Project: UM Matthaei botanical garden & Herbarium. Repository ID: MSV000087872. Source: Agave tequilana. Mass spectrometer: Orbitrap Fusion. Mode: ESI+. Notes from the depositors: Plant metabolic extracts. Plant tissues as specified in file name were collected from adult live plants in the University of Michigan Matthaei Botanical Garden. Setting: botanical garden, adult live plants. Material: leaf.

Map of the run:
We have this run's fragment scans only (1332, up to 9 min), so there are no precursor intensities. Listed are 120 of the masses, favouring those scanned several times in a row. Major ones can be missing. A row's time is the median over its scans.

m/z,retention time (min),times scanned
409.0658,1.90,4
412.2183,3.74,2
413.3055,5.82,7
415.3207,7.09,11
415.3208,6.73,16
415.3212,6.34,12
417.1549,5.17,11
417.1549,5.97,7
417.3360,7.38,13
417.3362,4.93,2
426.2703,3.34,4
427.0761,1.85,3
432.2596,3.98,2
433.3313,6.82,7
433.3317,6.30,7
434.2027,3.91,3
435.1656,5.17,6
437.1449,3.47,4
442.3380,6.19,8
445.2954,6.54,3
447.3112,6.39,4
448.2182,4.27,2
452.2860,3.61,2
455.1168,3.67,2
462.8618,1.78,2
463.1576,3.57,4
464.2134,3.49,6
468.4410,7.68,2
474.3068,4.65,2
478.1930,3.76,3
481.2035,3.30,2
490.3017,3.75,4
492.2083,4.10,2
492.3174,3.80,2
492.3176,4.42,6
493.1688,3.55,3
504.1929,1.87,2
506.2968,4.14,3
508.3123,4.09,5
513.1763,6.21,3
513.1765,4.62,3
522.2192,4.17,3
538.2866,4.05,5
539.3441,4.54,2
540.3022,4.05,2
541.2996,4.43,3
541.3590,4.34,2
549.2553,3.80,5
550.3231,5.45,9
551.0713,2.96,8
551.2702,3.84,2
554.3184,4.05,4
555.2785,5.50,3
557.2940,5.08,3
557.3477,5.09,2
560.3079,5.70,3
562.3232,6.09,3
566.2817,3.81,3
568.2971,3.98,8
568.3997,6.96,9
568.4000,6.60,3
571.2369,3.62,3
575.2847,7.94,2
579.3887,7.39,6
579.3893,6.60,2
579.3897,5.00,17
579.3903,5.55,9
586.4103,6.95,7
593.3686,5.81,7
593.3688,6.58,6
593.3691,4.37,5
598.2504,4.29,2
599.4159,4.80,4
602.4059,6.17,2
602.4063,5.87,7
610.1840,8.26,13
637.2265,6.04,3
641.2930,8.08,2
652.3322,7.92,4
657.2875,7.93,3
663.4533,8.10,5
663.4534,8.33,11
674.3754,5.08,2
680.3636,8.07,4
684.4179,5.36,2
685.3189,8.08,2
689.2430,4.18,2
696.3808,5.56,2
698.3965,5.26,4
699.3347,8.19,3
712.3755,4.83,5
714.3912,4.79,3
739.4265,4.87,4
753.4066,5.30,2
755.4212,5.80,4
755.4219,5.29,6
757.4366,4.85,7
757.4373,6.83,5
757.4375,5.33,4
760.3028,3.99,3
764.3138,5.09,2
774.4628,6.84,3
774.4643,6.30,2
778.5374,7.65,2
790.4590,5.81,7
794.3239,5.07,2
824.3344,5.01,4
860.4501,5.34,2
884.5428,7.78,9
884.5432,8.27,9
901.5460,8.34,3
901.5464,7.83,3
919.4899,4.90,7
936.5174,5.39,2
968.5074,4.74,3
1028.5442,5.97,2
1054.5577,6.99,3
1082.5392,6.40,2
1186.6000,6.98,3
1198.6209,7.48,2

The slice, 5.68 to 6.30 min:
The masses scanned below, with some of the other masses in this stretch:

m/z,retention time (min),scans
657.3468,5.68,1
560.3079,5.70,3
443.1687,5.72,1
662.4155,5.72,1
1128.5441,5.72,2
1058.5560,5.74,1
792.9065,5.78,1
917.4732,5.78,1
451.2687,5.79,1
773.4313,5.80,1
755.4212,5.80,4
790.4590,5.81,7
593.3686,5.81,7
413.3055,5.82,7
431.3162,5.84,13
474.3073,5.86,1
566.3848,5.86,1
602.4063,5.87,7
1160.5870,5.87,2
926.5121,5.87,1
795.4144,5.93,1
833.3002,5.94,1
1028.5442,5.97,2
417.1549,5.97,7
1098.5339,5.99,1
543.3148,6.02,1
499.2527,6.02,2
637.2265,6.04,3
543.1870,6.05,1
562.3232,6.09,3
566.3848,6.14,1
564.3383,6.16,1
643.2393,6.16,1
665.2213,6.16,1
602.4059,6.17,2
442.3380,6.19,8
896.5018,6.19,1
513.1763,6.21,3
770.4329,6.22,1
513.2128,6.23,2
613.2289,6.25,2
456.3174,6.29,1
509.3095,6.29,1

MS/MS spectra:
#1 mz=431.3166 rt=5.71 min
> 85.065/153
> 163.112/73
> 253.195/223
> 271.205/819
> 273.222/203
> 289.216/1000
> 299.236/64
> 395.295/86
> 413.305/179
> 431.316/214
The ion is C27H43O4+. Confidence 1.00.
Peak assignments:
- 85.065: C5H9O+
- 163.112: C11H15O+
- 253.195: C19H25+
- 271.205: C19H27O+
- 273.222: C19H29O+
- 289.216: C19H29O2+
- 299.236: C21H31O+
- 395.295: C27H39O2+ (2 H2O lost)
- 413.305: C27H41O3+ (H2O lost)
- 431.316: precursor

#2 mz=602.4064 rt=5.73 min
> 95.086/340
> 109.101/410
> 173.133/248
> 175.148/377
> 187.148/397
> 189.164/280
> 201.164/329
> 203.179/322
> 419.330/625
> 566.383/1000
C35H56NO7+; most likely C35H55NO7 as [M+H]+. No structure assigned. Confidence 0.97.
Peak assignments:
- 95.086: C7H11+
- 109.101: C8H13+
- 173.133: C13H17+
- 175.148: C13H19+
- 187.148: C14H19+
- 189.164: C14H21+
- 201.164: C15H21+
- 203.179: C15H23+
- 419.330: C30H43O+
- 566.383: C35H52NO5+ (2 H2O lost)

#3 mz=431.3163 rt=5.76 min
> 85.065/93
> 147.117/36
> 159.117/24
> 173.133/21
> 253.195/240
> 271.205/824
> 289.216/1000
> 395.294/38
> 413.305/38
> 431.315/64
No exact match. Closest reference: Chlorogenin, CC1CCC2(OC1)OC1CC3C4CC(O)C5CC(O)CCC5(C)C4CCC3(C)C1C2C ([M+H]+ 433.3312), shifted by -2.0157 (-H2). Formula C27H42O4, [M+H]+. Suggests two fewer hydrogens (one more ring or double bond). Treat the relationship as a lead only.
Peak assignments:
- 159.117: C12H15+
- 253.195: C19H25+
- 271.205: C19H27O+
- 289.216: C19H29O2+
- 395.294: C27H39O2+ (2 H2O lost)
- 413.305: C27H41O3+ (H2O lost)
- 431.315: precursor

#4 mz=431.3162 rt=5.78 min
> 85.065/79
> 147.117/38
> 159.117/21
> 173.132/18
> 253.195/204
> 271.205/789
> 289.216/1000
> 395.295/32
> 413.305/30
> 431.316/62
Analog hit: Chlorogenin | CC1CCC2(OC1)OC1CC3C4CC(O)C5CC(O)CCC5(C)C4CCC3(C)C1C2C | [M+H]+ | delta -2.0157 | -H2. Formula C27H42O4, [M+H]+. Most simply two fewer hydrogens (one more ring or double bond), position undetermined. The scaffold is a hypothesis.
Peak assignments:
- 159.117: C12H15+
- 253.195: C19H25+
- 271.205: C19H27O+
- 289.216: C19H29O2+
- 395.295: C27H39O2+ (2 H2O lost)
- 413.305: C27H41O3+ (H2O lost)
- 431.316: precursor

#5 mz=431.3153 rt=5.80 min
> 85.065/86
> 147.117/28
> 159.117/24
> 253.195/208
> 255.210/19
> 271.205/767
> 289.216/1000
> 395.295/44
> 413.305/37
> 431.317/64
The ion is C27H43O4+. Confidence 1.00.
Peak assignments:
- 85.065: C5H9O+
- 253.195: C19H25+
- 271.205: C19H27O+
- 289.216: C19H29O2+
- 395.295: C27H39O2+ (2 H2O lost)
- 431.317: precursor

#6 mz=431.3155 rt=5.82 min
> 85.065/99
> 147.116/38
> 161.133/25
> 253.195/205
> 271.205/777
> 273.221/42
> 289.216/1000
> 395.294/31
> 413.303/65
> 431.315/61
The ion is C27H43O4+. Confidence 1.00.
Peak assignments:
- 85.065: C5H9O+
- 253.195: C19H25+
- 271.205: C19H27O+
- 273.221: C19H29O+
- 289.216: C19H29O2+
- 431.315: precursor

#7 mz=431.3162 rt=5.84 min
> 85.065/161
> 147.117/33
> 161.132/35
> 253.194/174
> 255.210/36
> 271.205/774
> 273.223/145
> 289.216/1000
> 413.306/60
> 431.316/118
The ion is C27H43O4+. Confidence 1.00.
Peak assignments:
- 85.065: C5H9O+
- 253.194: C19H25+
- 271.205: C19H27O+
- 289.216: C19H29O2+
- 413.306: C27H41O3+ (H2O lost)
- 431.316: precursor

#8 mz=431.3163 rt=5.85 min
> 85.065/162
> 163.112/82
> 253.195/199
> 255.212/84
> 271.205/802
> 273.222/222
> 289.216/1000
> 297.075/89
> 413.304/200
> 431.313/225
The ion is C27H43O4+. Confidence 1.00.
Peak assignments:
- 85.065: C5H9O+
- 163.112: C11H15O+
- 253.195: C19H25+
- 271.205: C19H27O+
- 273.222: C19H29O+
- 289.216: C19H29O2+
- 413.304: C27H41O3+ (H2O lost)
- 431.313: precursor

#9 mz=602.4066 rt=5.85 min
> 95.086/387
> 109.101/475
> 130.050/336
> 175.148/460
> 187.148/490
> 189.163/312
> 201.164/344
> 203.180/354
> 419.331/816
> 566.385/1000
C35H56NO7+; most likely C35H55NO7 as [M+H]+. No structure assigned. Confidence 0.97.
Peak assignments:
- 95.086: C7H11+
- 109.101: C8H13+
- 130.050: C5H8NO3+
- 175.148: C13H19+
- 187.148: C14H19+
- 189.163: C14H21+
- 201.164: C15H21+
- 203.180: C15H23+
- 419.331: C30H43O+
- 566.385: C35H52NO5+ (2 H2O lost)

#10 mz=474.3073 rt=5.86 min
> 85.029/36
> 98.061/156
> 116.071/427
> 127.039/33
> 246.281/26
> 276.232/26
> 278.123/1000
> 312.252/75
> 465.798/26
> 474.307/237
Candidate ion formulas, none certain: C24H44NO8+, score 0.59. If C24H44NO8+: assigned product ions: 312.252 C18H34NO3+, 278.123 C11H20NO7+.

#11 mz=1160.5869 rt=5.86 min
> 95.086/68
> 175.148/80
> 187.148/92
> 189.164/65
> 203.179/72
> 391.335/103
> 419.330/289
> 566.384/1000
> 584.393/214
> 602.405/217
Ion formula probably C56H90NO24+. Another ion of the same compound would help confirm this. Some main peaks are unassigned, so the spectrum may be mixed.

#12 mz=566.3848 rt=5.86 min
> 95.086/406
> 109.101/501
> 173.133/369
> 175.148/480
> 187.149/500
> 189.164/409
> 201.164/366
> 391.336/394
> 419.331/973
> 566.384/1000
Appears at about the same time as scan 2, and the two masses fit one molecule, C35H55NO7, as [M+H]+ there and [M+H-2H2O]+ here. The ion is then C35H52NO5+.
Peak assignments:
- 95.086: C7H11+
- 109.101: C8H13+
- 173.133: C13H17+
- 175.148: C13H19+
- 187.149: C14H19+
- 189.164: C14H21+
- 201.164: C15H21+
- 391.336: C29H43+
- 419.331: C30H43O+
- 566.384: precursor

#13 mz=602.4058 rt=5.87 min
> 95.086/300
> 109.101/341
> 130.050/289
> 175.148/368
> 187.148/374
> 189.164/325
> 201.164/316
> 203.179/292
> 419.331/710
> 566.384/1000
C35H56NO7+; most likely C35H55NO7 as [M+H]+. No structure assigned. Confidence 0.97.
Peak assignments:
- 95.086: C7H11+
- 109.101: C8H13+
- 130.050: C5H8NO3+
- 175.148: C13H19+
- 187.148: C14H19+
- 189.164: C14H21+
- 201.164: C15H21+
- 203.179: C15H23+
- 419.331: C30H43O+
- 566.384: C35H52NO5+ (2 H2O lost)

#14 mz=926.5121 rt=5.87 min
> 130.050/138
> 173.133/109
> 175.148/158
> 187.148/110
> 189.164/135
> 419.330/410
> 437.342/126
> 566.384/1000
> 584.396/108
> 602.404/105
C47H76NO17+; most likely C47H75NO17 as [M+H]+. No structure assigned. Confidence 0.87.
Peak assignments:
- 130.050: C5H8NO3+
- 173.133: C13H17+
- 175.148: C13H19+
- 187.148: C14H19+
- 189.164: C14H21+
- 419.330: C30H43O+
- 437.342: C30H45O2+
- 566.384: C35H52NO5+
- 584.396: C35H54NO6+
- 602.404: C35H56NO7+

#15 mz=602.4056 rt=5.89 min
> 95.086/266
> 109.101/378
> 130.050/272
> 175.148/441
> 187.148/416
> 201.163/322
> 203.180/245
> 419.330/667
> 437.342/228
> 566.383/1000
C35H56NO7+; most likely C35H55NO7 as [M+H]+. No structure assigned. Confidence 0.96.
Peak assignments:
- 95.086: C7H11+
- 109.101: C8H13+
- 130.050: C5H8NO3+
- 175.148: C13H19+
- 187.148: C14H19+
- 201.163: C15H21+
- 203.180: C15H23+
- 419.330: C30H43O+
- 437.342: C30H45O2+
- 566.383: C35H52NO5+ (2 H2O lost)

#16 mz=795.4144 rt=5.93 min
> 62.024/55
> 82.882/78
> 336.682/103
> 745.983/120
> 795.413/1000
Ion formula probably C39H64NaO15+. Another ion of the same compound would help confirm this.

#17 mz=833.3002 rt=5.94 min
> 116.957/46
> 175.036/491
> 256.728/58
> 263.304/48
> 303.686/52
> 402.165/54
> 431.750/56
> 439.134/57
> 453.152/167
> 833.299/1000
C42H50NaO16+; most likely C42H50O16 as [M+Na]+. No structure assigned. Confidence 0.80.
Ranked candidates for C42H50O16 [M+Na]+:
- COc1cc(C(O)C(CO)Oc2c(OC)cc(C3OCC4C(c5cc(OC)c(OC(CO)C(O)c6ccc(O)c(OC)c6)c(OC)c5)OCC34)cc2OC)ccc1O: 0.22
- COc1cc(C(O)C(CO)Oc2ccc(C(O)C(CO)Oc3c(OC)cc(C4OCC5C(c6cc(OC)c(O)c(OC)c6)OCC45)cc3OC)cc2OC)ccc1O: 0.06
- COc1cc(C(O)C(CO)Oc2c(OC)cc(C(O)C(CO)Oc3c(OC)cc(C4Oc5c(OC)cc(C=CCO)cc5C4CO)cc3OC)cc2OC)ccc1O: 0.05
- COc1cc(C(O)C(CO)Oc2c(OC)cc(C3OCC4C(c5cc(OC)c(OC(CO)C(O)c6cccc(O)c6OC)c(OC)c5)OCC34)cc2OC)ccc1O: 0.04
- other: 0.63
Peak assignments:
- 175.036: C8H8NaO3+
- 402.165: C20H27NaO7+•
- 439.134: C31H19O3+
- 453.152: C23H26NaO8+
- 833.299: precursor

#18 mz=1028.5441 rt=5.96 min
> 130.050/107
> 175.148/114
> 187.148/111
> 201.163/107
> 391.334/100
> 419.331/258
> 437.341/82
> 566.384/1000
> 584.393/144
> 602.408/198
C51H82NO20+; most likely C51H81NO20 as [M+H]+. No structure assigned. Confidence 0.71.
Peak assignments:
- 130.050: C5H8NO3+
- 175.148: C13H19+
- 187.148: C14H19+
- 201.163: C15H21+
- 419.331: C30H43O+
- 437.341: C30H45O2+
- 566.384: C35H52NO5+
- 584.393: C35H54NO6+

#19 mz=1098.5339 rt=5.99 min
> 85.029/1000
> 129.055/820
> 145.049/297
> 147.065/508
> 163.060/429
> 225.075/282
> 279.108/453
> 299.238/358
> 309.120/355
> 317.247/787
Ion formula probably C50H84NO25+. Confidence 0.84.
Peak assignments:
- 85.029: C4H5O2+
- 129.055: C6H9O3+
- 145.049: C6H9O4+
- 147.065: C6H11O4+
- 163.060: C6H11O5+
- 225.075: C11H13O5+
- 279.108: C11H19O8+
- 299.238: C21H31O+
- 309.120: C15H19NO6+•
- 317.247: C21H33O2+

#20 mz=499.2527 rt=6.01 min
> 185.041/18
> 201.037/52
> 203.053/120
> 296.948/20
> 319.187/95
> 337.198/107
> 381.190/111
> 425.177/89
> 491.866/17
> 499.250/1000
Ion formula probably C23H40NaO10+. Another ion of the same compound would help confirm this. Confidence 0.51.
Peak assignments:
- 185.041: C6H10NaO5+
- 201.037: C6H10NaO6+
- 203.053: C6H12NaO6+
- 319.187: C17H28NaO4+
- 337.198: C17H30NaO5+
- 381.190: C20H29O7+
- 425.177: C19H30NaO9+ (C4H10O lost)
- 499.250: precursor

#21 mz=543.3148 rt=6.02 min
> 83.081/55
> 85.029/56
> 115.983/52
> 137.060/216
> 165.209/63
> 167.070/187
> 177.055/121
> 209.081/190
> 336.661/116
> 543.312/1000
Ion formula probably C26H48NaO10+. A better scan would help confirm this. Confidence 0.75.
Peak assignments:
- 85.029: C4H5O2+
- 137.060: C8H9O2+
- 167.070: C9H11O3+
- 177.055: C10H9O3+
- 209.081: C11H13O4+
- 543.312: precursor

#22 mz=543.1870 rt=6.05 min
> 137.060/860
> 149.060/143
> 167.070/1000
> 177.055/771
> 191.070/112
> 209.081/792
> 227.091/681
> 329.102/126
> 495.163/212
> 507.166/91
Ion C28H31O11+; neutral C28H30O11, RDBE 14; structure open.
Peak assignments:
- 137.060: C8H9O2+
- 149.060: C9H9O2+
- 167.070: C9H11O3+
- 177.055: C10H9O3+
- 191.070: C11H11O3+
- 209.081: C11H13O4+
- 227.091: C11H15O5+
- 329.102: C18H17O6+
- 507.166: C28H27O9+ (2 H2O lost)

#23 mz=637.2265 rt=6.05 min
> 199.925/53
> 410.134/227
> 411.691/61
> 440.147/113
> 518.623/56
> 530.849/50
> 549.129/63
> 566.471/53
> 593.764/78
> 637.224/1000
Ion formula probably C32H38NaO12+.

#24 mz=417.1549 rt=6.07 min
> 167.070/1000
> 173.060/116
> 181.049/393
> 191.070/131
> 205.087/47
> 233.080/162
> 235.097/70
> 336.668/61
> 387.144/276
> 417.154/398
Tentatively Ciwujiatone, COc1cc(C(=O)C2COC(c3cc(OC)c(O)c(OC)c3)C2CO)cc(OC)c1O (C22H26O9, [M+H-H2O]+). Confidence 0.58.
Ranked candidates for C22H26O9 [M+H-H2O]+:
- Ciwujiatone, COc1cc(C(=O)C2COC(c3cc(OC)c(O)c(OC)c3)C2CO)cc(OC)c1O: 0.58
- COc1cc(C2OCC3C2COC3(O)c2cc(OC)c(O)c(OC)c2)cc(OC)c1O (in silico): 0.03
- other: 0.39
Peak assignments:
- 167.070: C9H11O3+
- 173.060: C11H9O2+
- 181.049: C9H9O4+
- 191.070: C11H11O3+
- 233.080: C13H13O4+
- 235.097: C13H15O4+
- 387.144: C21H23O7+ (CH2O lost)
- 417.154: precursor

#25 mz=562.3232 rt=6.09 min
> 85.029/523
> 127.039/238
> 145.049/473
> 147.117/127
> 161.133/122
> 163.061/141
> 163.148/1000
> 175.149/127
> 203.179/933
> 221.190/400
C27H48NO11+; most likely C27H44O11 as [M+NH4]+. No structure assigned. Confidence 0.95.
Peak assignments:
- 85.029: C4H5O2+
- 127.039: C6H7O3+
- 145.049: C6H9O4+
- 147.117: C11H15+
- 161.133: C12H17+
- 163.061: C6H11O5+
- 163.148: C12H19+
- 175.149: C13H19+
- 203.179: C15H23+
- 221.190: C15H25O+

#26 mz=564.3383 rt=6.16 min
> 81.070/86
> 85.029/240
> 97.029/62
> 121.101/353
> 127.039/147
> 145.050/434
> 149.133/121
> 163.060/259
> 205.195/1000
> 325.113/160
C27H50NO11+; most likely C27H46O11 as [M+NH4]+. No structure assigned. Confidence 0.98.
Peak assignments:
- 81.070: C6H9+
- 85.029: C4H5O2+
- 97.029: C5H5O2+
- 121.101: C9H13+
- 127.039: C6H7O3+
- 145.050: C6H9O4+
- 149.133: C11H17+
- 163.060: C6H11O5+
- 205.195: C15H25+
- 325.113: C12H21O10+

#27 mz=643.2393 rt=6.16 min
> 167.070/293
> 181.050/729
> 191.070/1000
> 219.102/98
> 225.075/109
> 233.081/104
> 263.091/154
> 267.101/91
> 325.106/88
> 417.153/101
Formula C33H38O13, ion [M+H]+. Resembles HDPP-syringaresinol (C1OC(c2cc(OC)c(OC(CO)C(=O)c3cc(OC)c(O)c(OC)c3)c(OC)c2)C2COC(c3cc(OC)c(O)c(OC)c3)C12) but not peak for peak; possibly an isomer.
Peak assignments:
- 167.070: C9H11O3+
- 181.050: C9H9O4+
- 191.070: C11H11O3+
- 219.102: C13H15O3+
- 225.075: C11H13O5+
- 233.081: C13H13O4+
- 263.091: C14H15O5+

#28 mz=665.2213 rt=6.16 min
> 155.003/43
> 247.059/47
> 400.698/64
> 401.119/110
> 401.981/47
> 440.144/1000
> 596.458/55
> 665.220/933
Comes out with scan 27, and together they fit one molecule, C33H38O13, as [M+H]+ there and [M+Na]+ here. The ion is then C33H38NaO13+.
Ranked candidates for C33H38O13 [M+Na]+:
- HDPP-syringaresinol, COc1cc(C(=O)C(CO)Oc2c(OC)cc(C3OCC4C(c5cc(OC)c(O)c(OC)c5)OCC34)cc2OC)cc(OC)c1O (in silico): 0.23
- other: 0.77
Peak assignments:
- 247.059: C13H11O5+
- 440.144: C22H25NaO8+•
- 665.220: precursor

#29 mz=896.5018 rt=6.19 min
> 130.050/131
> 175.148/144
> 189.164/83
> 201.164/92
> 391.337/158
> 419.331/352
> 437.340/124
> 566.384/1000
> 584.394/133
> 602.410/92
C46H74NO16+; most likely C46H73NO16 as [M+H]+. No structure assigned. Confidence 0.89.
Peak assignments:
- 130.050: C5H8NO3+
- 175.148: C13H19+
- 189.164: C14H21+
- 201.164: C15H21+
- 419.331: C30H43O+
- 566.384: C35H52NO5+
- 584.394: C35H54NO6+
- 602.410: C28H60NO12+

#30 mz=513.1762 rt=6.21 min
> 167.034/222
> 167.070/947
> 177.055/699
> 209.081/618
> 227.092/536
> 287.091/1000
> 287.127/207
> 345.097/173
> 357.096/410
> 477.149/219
C27H29O10+; most likely C27H28O10 as [M+H]+. No structure assigned. Confidence 0.88.
Peak assignments:
- 167.034: C8H7O4+
- 167.070: C9H11O3+
- 177.055: C10H9O3+
- 209.081: C11H13O4+
- 227.092: C11H15O5+
- 287.091: C16H15O5+
- 287.127: C17H19O4+
- 345.097: C18H17O7+
- 357.096: C19H17O7+

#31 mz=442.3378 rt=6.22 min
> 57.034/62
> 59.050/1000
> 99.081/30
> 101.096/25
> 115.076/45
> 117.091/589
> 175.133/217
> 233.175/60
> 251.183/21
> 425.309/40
[M+NH4]+ of C21H44O8, probably PPG (7), CC(O)COC(C)COC(C)COC(C)COC(C)COC(C)COC(C)CO. Confidence 0.86.
Ranked candidates for C21H44O8 [M+NH4]+:
- PPG (7), CC(O)COC(C)COC(C)COC(C)COC(C)COC(C)COC(C)CO: 0.86
- CC(O)COCC(C)OCC(C)OCC(C)OCC(C)OCC(C)OCC(C)O: 0.03
- other: 0.11
Peak assignments:
- 57.034: C3H5O+
- 59.050: C3H7O+
- 115.076: C6H11O2+
- 117.091: C6H13O2+
- 175.133: C9H19O3+
- 233.175: C12H25O4+

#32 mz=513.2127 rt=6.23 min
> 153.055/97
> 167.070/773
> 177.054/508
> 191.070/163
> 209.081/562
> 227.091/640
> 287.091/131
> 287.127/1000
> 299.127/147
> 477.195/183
Ion formula probably C28H33O9+. Confidence 0.51.
Peak assignments:
- 153.055: C8H9O3+
- 167.070: C9H11O3+
- 177.054: C10H9O3+
- 191.070: C11H11O3+
- 209.081: C11H13O4+
- 227.091: C11H15O5+
- 287.091: C16H15O5+
- 287.127: C17H19O4+
- 299.127: C18H19O4+

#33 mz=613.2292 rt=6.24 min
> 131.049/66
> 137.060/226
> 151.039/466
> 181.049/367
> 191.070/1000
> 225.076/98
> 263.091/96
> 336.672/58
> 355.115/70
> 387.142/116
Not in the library, but it fragments like HDPP-syringaresinol (COc1cc(C(=O)C(CO)Oc2c(OC)cc(C3OCC4C(c5cc(OC)c(O)c(OC)c5)OCC34)cc2OC)cc(OC)c1O) offset by -30.0106 = -CH2O. So [M+H]+ of C32H36O12. The scaffold is a hypothesis.
Peak assignments:
- 131.049: C9H7O+
- 137.060: C8H9O2+
- 151.039: C8H7O3+
- 181.049: C9H9O4+
- 191.070: C11H11O3+
- 225.076: C11H13O5+
- 263.091: C14H15O5+

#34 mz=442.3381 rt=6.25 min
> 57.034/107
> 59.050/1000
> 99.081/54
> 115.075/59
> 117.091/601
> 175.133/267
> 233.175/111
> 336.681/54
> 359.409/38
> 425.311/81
[M+NH4]+ of C21H44O8, probably PPG (7), CC(O)COC(C)COC(C)COC(C)COC(C)COC(C)COC(C)CO. Confidence 0.86. Likely class: Organooxygen compounds.
Ranked candidates for C21H44O8 [M+NH4]+:
- PPG (7), CC(O)COC(C)COC(C)COC(C)COC(C)COC(C)COC(C)CO: 0.86
- CC(O)COCC(C)OCC(C)OCC(C)OCC(C)OCC(C)OCC(C)O: 0.03
- other: 0.11
Peak assignments:
- 57.034: C3H5O+
- 59.050: C3H7O+
- 99.081: C6H11O+
- 115.075: C6H11O2+
- 117.091: C6H13O2+
- 175.133: C9H19O3+
- 233.175: C12H25O4+
- 425.311: C21H45O8+ (NH3 lost)

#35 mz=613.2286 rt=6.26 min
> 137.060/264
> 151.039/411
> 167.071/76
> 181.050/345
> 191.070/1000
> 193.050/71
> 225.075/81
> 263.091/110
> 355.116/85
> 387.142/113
C32H37O12+; most likely C32H36O12 as [M+H]+. No structure assigned. Confidence 0.87.
Peak assignments:
- 137.060: C8H9O2+
- 151.039: C8H7O3+
- 167.071: C9H11O3+
- 181.050: C9H9O4+
- 191.070: C11H11O3+
- 193.050: C10H9O4+
- 225.075: C11H13O5+
- 263.091: C14H15O5+

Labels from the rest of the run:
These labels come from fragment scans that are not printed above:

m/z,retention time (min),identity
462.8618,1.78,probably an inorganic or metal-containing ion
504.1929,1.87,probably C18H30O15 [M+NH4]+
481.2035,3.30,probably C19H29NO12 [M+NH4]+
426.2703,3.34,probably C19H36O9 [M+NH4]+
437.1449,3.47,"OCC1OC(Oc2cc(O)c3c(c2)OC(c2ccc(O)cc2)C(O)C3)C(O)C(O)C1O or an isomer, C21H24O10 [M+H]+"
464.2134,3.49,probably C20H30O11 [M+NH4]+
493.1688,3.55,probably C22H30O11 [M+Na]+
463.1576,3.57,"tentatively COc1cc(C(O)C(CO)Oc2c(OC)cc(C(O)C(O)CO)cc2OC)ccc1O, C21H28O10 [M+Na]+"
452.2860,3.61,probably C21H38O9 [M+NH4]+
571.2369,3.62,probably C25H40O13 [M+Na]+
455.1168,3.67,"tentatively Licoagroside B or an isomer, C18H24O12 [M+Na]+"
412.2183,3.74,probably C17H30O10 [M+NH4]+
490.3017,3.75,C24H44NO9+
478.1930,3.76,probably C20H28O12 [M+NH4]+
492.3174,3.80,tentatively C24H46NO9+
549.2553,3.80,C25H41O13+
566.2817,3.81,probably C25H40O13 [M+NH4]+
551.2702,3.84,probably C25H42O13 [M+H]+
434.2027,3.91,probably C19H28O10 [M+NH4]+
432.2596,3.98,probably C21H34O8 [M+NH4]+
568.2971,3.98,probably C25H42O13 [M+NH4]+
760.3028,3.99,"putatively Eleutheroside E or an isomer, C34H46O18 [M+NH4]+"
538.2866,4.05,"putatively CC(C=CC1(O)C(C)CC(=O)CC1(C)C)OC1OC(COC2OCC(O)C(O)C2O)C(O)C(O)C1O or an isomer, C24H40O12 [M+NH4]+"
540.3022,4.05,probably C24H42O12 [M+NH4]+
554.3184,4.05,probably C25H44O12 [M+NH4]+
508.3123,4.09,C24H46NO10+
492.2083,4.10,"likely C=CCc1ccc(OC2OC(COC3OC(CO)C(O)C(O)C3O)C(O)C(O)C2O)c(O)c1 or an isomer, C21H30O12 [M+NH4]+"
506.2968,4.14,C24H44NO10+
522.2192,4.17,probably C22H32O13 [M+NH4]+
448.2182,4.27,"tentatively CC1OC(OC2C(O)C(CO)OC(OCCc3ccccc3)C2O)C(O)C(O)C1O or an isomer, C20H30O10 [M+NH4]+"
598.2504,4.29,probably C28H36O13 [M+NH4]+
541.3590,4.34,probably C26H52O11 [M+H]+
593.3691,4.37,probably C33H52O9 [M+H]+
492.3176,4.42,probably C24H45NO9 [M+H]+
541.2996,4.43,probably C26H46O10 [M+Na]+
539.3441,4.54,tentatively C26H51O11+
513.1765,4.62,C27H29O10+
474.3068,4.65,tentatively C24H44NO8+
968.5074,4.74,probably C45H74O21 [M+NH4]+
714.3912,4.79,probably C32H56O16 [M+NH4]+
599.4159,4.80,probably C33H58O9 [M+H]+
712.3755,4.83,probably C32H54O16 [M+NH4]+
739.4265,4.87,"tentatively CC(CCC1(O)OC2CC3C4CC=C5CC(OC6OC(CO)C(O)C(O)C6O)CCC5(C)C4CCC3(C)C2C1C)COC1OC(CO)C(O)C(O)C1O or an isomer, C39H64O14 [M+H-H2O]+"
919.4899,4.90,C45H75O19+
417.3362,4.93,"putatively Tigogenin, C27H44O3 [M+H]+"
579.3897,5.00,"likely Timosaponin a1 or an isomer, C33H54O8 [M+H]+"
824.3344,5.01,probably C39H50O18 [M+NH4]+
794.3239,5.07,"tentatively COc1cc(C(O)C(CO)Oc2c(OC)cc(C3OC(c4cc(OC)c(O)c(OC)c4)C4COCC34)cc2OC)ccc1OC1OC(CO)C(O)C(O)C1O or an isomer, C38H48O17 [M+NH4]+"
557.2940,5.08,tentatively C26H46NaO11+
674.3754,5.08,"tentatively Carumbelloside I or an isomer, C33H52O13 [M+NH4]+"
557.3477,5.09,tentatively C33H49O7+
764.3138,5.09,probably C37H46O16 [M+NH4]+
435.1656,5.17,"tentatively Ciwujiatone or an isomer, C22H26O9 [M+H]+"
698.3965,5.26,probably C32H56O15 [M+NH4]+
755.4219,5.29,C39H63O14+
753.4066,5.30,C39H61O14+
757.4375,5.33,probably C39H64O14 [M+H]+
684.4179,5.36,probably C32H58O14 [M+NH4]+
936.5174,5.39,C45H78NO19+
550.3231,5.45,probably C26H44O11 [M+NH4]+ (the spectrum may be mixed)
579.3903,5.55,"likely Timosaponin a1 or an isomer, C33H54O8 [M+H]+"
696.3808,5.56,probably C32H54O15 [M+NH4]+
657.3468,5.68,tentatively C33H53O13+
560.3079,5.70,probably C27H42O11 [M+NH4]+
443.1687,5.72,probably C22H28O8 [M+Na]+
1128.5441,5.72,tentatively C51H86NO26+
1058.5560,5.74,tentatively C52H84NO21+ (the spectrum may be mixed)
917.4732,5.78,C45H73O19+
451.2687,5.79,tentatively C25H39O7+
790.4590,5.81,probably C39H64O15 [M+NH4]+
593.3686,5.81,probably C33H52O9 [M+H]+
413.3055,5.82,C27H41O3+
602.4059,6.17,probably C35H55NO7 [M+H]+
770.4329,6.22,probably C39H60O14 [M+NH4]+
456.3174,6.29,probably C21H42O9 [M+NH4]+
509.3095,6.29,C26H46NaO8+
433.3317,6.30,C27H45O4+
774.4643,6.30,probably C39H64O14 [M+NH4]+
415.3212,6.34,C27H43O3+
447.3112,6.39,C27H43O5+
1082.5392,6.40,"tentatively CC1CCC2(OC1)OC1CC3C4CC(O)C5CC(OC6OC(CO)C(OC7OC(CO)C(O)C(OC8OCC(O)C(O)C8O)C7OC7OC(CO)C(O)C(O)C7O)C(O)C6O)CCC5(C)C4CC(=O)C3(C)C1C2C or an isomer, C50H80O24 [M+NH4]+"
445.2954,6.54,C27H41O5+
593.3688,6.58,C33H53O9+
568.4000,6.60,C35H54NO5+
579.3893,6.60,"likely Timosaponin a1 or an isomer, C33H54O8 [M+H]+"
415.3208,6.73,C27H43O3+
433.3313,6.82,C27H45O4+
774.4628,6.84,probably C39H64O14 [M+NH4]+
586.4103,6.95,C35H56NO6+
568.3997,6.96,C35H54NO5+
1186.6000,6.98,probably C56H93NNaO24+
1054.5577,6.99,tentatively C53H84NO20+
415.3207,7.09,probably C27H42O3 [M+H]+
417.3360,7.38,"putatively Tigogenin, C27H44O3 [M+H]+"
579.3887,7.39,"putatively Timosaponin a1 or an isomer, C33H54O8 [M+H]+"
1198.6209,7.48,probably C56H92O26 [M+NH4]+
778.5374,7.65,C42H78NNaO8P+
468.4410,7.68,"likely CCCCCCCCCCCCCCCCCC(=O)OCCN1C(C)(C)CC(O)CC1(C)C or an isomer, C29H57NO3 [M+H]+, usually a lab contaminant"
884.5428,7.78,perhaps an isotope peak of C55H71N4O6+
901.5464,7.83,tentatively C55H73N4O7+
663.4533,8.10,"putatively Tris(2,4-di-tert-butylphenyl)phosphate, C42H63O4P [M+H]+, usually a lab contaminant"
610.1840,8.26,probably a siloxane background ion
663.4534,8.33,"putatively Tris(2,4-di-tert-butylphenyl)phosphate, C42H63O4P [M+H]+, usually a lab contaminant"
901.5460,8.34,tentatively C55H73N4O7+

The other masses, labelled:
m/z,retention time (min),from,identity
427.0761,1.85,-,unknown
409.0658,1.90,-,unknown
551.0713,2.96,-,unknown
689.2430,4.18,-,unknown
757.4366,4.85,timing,probably [M+H]+ of the molecule that gives 739.4265 (C39H64O14)
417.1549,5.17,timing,probably [M+H-H2O]+ of the molecule that gives 435.1656 (tentatively Ciwujiatone or an isomer)
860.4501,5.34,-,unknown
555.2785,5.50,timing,probably [M+Na]+ of the molecule that gives 550.3231 (C26H44O11)
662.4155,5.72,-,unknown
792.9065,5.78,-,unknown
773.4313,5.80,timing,probably [M+H]+ of the molecule that gives 790.4590 (C39H64O15)
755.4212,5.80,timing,probably [M+H-H2O]+ of the molecule that gives 790.4590 (C39H64O15)
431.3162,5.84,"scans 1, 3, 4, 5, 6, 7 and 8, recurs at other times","probably C27H42O4 [M+H]+ (perhaps background, or a peak's tail)"
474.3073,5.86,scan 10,unknown
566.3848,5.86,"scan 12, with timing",probably [M+H-2H2O]+ of the molecule that gives 602.4063 (C35H55NO7)
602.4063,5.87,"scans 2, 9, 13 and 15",probably C35H55NO7 [M+H]+
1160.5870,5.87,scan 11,tentatively C56H90NO24+ (the spectrum may be mixed)
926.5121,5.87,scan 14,probably C47H75NO17 [M+H]+
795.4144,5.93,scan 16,tentatively C39H64NaO15+
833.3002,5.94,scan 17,probably C42H50O16 [M+Na]+
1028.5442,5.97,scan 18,probably C51H81NO20 [M+H]+
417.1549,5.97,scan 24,"tentatively Ciwujiatone, C22H26O9 [M+H-H2O]+"
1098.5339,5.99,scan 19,tentatively C50H84NO25+
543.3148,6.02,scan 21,tentatively C26H48NaO10+
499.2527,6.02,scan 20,tentatively C23H40NaO10+
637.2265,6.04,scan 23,tentatively C32H38NaO12+
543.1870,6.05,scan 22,C28H31O11+
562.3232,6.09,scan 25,probably C27H44O11 [M+NH4]+
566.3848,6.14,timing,probably [M+H-2H2O]+ of the molecule that gives 602.4059 (C35H55NO7)
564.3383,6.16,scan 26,probably C27H46O11 [M+NH4]+
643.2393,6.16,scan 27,"tentatively HDPP-syringaresinol or an isomer, C33H38O13 [M+H]+"
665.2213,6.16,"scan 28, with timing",probably [M+Na]+ of the molecule that gives 643.2393 (tentatively HDPP-syringaresinol or an isomer)
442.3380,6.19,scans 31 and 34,"likely PPG (7), C21H44O8 [M+NH4]+, usually a lab contaminant"
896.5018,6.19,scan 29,probably C46H73NO16 [M+H]+
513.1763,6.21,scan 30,probably C27H28O10 [M+H]+
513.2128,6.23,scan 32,tentatively C28H33O9+
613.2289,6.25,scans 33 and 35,probably C32H36O12 [M+H]+
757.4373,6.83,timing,probably [M+H]+ of the molecule that gives 774.4628 (C39H64O14)
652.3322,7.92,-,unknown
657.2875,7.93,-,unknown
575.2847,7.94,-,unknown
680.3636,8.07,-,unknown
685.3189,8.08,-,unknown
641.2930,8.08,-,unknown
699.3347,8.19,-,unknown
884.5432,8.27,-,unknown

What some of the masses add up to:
- At 4.87 min, 2 masses probably come from one molecule, tentatively CC(CCC1(O)OC2CC3C4CC=C5CC(OC6OC(CO)C(O)C(O)C6O)CCC5(C)C4CCC3(C)C2C1C)COC1OC(CO)C(O)C(O)C1O or an isomer (C39H64O14): 739.4265 [M+H-H2O]+ and 757.4366 [M+H]+.
- At 5.17 min, 2 masses probably come from one molecule, tentatively Ciwujiatone or an isomer (C22H26O9): 435.1656 [M+H]+ and 417.1549 [M+H-H2O]+.
- At 5.45 min, 2 masses probably come from one molecule, C26H44O11: 550.3231 [M+NH4]+ and 555.2785 [M+Na]+.
- At 5.81 min, 3 masses probably come from one molecule, C39H64O15: 790.4590 [M+NH4]+, 773.4313 [M+H]+ and 755.4212 [M+H-H2O]+.
- At 5.87 min, 2 masses probably come from one molecule, C35H55NO7: 602.4063 [M+H]+ and 566.3848 [M+H-2H2O]+.
- At 6.16 min, 2 masses probably come from one molecule, tentatively HDPP-syringaresinol or an isomer (C33H38O13): 643.2393 [M+H]+ and 665.2213 [M+Na]+.
- At 6.17 min, 2 masses probably come from one molecule, C35H55NO7: 602.4059 [M+H]+ and 566.3848 [M+H-2H2O]+.
- At 6.84 min, 2 masses probably come from one molecule, C39H64O14: 774.4628 [M+NH4]+ and 757.4373 [M+H]+.